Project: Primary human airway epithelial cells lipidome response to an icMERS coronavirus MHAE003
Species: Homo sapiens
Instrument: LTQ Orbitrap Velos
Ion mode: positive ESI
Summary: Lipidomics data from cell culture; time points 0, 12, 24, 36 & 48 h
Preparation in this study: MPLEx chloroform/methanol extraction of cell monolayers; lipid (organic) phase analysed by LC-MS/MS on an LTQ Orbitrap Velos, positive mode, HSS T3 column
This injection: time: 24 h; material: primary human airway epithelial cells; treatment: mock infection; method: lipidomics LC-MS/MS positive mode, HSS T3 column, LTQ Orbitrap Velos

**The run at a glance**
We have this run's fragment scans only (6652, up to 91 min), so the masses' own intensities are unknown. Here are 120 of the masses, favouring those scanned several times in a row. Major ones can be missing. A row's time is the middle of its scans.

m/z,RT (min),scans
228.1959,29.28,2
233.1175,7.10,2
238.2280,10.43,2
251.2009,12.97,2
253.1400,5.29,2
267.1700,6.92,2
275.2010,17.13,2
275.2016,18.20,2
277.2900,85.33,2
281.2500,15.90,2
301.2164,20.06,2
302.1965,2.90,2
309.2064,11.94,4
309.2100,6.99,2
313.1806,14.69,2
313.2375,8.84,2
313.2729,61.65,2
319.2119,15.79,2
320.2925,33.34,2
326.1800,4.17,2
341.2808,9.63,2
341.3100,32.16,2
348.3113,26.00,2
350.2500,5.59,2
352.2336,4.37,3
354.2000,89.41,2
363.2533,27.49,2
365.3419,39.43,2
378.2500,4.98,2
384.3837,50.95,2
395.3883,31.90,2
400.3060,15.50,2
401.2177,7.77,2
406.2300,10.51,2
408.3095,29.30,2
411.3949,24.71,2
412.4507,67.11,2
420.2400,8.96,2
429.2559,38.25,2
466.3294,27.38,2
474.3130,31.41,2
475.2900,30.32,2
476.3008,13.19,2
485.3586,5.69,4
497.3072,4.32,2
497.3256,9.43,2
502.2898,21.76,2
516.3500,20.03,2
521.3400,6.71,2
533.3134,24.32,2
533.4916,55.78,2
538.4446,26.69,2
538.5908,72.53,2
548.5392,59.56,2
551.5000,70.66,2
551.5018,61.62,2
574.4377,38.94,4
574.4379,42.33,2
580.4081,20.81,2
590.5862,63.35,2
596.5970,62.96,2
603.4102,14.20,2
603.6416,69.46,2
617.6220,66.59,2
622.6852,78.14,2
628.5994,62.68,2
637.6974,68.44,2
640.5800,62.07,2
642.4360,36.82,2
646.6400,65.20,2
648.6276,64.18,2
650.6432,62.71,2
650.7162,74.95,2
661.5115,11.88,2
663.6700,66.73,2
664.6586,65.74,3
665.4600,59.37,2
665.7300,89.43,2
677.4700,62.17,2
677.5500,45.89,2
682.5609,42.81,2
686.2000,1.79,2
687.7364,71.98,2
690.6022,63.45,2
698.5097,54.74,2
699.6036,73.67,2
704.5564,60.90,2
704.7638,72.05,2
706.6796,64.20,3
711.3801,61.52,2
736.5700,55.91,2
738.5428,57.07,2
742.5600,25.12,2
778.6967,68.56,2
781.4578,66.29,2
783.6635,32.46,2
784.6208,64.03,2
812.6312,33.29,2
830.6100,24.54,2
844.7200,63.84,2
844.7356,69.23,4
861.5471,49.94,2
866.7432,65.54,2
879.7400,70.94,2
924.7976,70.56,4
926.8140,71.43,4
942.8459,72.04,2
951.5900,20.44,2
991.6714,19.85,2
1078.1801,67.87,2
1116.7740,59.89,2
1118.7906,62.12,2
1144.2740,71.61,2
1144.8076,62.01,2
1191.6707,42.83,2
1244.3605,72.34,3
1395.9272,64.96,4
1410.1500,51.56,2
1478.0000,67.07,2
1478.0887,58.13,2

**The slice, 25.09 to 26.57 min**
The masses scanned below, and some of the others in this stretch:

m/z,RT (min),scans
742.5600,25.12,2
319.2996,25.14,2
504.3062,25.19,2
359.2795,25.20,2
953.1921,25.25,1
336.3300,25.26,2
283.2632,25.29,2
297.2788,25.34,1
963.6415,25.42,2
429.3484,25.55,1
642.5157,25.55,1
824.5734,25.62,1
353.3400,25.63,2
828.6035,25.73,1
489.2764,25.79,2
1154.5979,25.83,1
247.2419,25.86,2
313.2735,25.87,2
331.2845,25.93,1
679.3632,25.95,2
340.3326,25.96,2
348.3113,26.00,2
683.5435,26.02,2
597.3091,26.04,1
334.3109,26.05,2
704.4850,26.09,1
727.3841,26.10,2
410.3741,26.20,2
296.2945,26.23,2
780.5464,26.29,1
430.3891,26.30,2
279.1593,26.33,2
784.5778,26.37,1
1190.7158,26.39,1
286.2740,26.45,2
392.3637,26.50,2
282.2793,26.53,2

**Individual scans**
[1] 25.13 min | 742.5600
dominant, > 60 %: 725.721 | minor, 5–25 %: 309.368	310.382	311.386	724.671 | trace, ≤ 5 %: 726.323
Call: Best ion formula, uncertain: C38H78NO12+. What was isolated is the M+2 isotope of that ion.

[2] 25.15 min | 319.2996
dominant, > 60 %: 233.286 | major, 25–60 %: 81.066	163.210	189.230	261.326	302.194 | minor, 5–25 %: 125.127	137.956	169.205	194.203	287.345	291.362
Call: The ion is C22H39O+. A better scan would help confirm this. Some main peaks are unassigned, so the spectrum may be mixed.

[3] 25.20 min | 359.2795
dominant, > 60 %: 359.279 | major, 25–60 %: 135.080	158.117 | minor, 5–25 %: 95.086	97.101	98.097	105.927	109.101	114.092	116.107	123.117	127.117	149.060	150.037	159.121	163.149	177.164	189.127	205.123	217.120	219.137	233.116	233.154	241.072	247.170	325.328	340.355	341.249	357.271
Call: Best ion formula, uncertain: C20H39O5+. This ion alone may not settle the call.

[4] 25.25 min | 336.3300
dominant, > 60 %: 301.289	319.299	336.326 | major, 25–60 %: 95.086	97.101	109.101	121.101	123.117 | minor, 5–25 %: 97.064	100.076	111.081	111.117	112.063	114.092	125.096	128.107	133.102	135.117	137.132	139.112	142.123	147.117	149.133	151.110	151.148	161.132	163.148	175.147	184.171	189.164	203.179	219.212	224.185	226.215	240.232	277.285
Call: Small ions: 135.117 C10H15+, 133.102 C10H13+, 123.117 C9H15+, 121.101 C9H13+, 111.117 C8H15+, 109.101 C8H13+, 97.101 C7H13+, 95.086 C7H11+. No confident formula. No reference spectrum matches.

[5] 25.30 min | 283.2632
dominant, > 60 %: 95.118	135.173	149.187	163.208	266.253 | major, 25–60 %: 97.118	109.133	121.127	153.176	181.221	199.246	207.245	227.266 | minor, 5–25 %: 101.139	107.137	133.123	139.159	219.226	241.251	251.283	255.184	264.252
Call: Best ion formula, uncertain: C18H35O2+. Some main peaks are unassigned, so the spectrum may be mixed.

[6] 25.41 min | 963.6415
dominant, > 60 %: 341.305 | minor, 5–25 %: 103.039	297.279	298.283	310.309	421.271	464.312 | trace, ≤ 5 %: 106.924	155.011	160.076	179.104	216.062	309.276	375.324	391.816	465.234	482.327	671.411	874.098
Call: A weak lead: LPE 18:0, C23H48NO7P, [2M+H]+. This ion alone may not settle the call. (p = 0.62).
Peaks:
- 464.312: C23H47NO6P+
- 341.305: C21H41O3+
- 310.309: C20H40NO+
- 297.279: C19H37O2+
- 103.039: C4H7O3+

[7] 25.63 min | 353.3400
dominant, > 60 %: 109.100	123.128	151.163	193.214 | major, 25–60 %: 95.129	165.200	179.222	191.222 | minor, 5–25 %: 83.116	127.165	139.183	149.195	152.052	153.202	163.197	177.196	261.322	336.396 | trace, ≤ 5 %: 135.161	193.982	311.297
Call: The ion is C23H45O2+. A better scan would help confirm this. Some main peaks are unassigned, so the spectrum may be mixed.

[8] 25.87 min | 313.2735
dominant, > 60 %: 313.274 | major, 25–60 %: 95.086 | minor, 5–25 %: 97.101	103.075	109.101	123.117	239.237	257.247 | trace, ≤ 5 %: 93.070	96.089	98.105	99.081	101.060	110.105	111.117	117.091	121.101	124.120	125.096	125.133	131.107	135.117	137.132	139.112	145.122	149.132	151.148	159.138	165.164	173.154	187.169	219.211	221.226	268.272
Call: Likely the lipid MG 16:0 (C19H38O4, [M+H-H2O]+). (p = 0.73).
Peaks:
- 313.274: precursor
- 257.247: C16H33O2+ loss of C3H4O
- 239.237: C16H31O+ loss of C3H6O2
- 151.148: C11H19+
- 137.132: C10H17+
- 123.117: C9H15+
- 117.091: C6H13O2+
- 111.117: C8H15+
- 109.101: C8H13+
- 103.075: C5H11O2+
- 97.101: C7H13+
- 95.086: C7H11+

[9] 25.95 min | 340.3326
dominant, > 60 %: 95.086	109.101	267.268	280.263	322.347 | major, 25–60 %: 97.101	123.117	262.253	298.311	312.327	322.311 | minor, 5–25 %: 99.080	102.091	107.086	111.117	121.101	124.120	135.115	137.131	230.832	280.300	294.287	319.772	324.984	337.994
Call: Small ions: 123.117 C9H15+, 121.101 C9H13+, 111.117 C8H15+, 109.101 C8H13+, 107.086 C8H11+, 97.101 C7H13+, 95.086 C7H11+. Candidate ion formulas, none certain: C20H42N3O+, score 0.10. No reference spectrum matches.

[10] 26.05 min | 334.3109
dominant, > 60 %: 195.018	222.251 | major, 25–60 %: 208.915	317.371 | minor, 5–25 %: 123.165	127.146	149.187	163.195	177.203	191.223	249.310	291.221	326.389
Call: The ion is C22H40NO+. A better scan would help confirm this. Some main peaks are unassigned, so the spectrum may be mixed.

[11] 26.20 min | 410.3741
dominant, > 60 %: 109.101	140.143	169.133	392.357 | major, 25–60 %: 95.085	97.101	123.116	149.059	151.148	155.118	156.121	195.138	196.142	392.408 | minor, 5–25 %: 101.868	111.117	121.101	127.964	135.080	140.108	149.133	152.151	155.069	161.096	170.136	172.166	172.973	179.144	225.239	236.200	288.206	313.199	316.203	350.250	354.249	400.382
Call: Small ions: 151.148 C11H19+, 149.133 C11H17+, 140.143 C9H18N+, 140.108 C8H14NO+, 123.116 C9H15+, 111.117 C8H15+, 109.101 C8H13+, 97.101 C7H13+, 95.085 C7H11+. No confident formula. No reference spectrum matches.

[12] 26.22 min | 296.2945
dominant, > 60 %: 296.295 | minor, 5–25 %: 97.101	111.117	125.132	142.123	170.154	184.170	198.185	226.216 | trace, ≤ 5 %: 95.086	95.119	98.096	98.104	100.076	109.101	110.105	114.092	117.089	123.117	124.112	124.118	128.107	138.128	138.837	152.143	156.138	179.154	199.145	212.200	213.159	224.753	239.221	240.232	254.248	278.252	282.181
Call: Ion C19H38NO+, likely [M+H]+ of C19H37NO; structure open. (p = 0.95).
Peaks:
- 296.295: precursor
- 254.248: C16H32NO+ loss of C3H6
- 240.232: C15H30NO+ loss of C4H8
- 226.216: C14H28NO+ loss of C5H10
- 212.200: C13H26NO+ loss of C6H12
- 198.185: C12H24NO+ loss of C7H14
- 184.170: C11H22NO+
- 170.154: C10H20NO+
- 156.138: C9H18NO+
- 152.143: C10H18N+
- 142.123: C8H16NO+
- 138.128: C9H16N+
- 128.107: C7H14NO+
- 125.132: C9H17+
- 124.112: C8H14N+
- 123.117: C9H15+
- 114.092: C6H12NO+
- 111.117: C8H15+
- 109.101: C8H13+
- 100.076: C5H10NO+
- 98.096: C6H12N+
- 97.101: C7H13+
- 95.086: C7H11+

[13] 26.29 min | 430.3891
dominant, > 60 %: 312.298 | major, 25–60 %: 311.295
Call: Best ion formula, uncertain: C25H52NO4+. A better scan would help confirm this. Some main peaks are unassigned, so the spectrum may be mixed.

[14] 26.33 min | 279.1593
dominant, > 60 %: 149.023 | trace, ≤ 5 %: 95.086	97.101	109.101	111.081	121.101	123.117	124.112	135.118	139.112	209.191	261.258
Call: Tentatively Dibutyl phthalate, CCCCOC(=O)c1ccccc1C(=O)OCCCC or a related isomer (C16H22O4, [M+H]+). (p = 0.50). Class: Benzene and substituted derivatives.
Peaks:
- 149.023: C8H5O3+

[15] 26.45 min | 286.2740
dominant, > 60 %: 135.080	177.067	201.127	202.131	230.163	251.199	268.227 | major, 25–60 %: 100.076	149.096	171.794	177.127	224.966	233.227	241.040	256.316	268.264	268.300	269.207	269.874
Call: Best ion formula, uncertain: C17H36NO2+.

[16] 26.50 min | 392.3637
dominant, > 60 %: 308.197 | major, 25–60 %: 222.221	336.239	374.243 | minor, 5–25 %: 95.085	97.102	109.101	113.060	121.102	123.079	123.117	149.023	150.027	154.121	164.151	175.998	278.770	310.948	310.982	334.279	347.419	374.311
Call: Small ions: 123.117 C9H15+, 121.102 C9H13+, 109.101 C8H13+, 97.102 C7H13+, 95.085 C7H11+. No confident formula. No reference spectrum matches.

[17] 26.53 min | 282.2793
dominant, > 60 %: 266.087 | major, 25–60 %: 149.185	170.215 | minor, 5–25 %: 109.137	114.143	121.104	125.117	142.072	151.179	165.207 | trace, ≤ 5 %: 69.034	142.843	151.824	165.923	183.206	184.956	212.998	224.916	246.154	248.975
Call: Best ion formula, uncertain: C18H36NO+. Some main peaks are unassigned, so the spectrum may be mixed.

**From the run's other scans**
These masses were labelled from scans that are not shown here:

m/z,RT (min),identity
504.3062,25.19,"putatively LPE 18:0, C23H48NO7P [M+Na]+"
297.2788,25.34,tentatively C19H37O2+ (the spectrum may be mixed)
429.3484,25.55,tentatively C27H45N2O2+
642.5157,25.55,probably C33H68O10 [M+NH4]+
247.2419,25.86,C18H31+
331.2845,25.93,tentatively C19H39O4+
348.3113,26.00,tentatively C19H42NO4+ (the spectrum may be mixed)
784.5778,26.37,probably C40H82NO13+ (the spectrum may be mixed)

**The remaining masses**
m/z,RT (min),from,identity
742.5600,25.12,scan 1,perhaps an isotope peak of C38H78NO12+
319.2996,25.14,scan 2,probably C22H39O+ (the spectrum may be mixed)
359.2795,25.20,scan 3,tentatively C20H39O5+
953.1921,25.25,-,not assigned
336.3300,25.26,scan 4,not assigned
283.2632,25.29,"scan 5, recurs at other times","tentatively C18H35O2+ (the spectrum may be mixed) (perhaps background, or a peak's tail)"
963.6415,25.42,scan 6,"tentatively LPE 18:0, C23H48NO7P [2M+H]+"
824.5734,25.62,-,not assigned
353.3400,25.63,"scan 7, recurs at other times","probably C23H45O2+ (the spectrum may be mixed) (perhaps background, or a peak's tail)"
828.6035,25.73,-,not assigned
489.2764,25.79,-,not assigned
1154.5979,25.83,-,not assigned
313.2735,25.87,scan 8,"likely MG 16:0, C19H38O4 [M+H-H2O]+"
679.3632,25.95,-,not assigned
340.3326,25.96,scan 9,not assigned
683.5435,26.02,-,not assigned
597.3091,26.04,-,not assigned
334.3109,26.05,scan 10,probably C22H40NO+ (the spectrum may be mixed)
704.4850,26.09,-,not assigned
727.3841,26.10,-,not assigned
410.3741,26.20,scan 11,not assigned
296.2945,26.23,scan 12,probably C19H37NO [M+H]+
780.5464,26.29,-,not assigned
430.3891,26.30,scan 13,tentatively C25H52NO4+ (the spectrum may be mixed)
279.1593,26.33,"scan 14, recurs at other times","tentatively Dibutyl phthalate or an isomer, C16H22O4 [M+H]+, usually a lab contaminant (perhaps background, or a peak's tail)"
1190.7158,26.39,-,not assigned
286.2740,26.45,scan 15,tentatively C17H36NO2+
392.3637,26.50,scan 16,not assigned
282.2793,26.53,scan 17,tentatively C18H36NO+ (the spectrum may be mixed)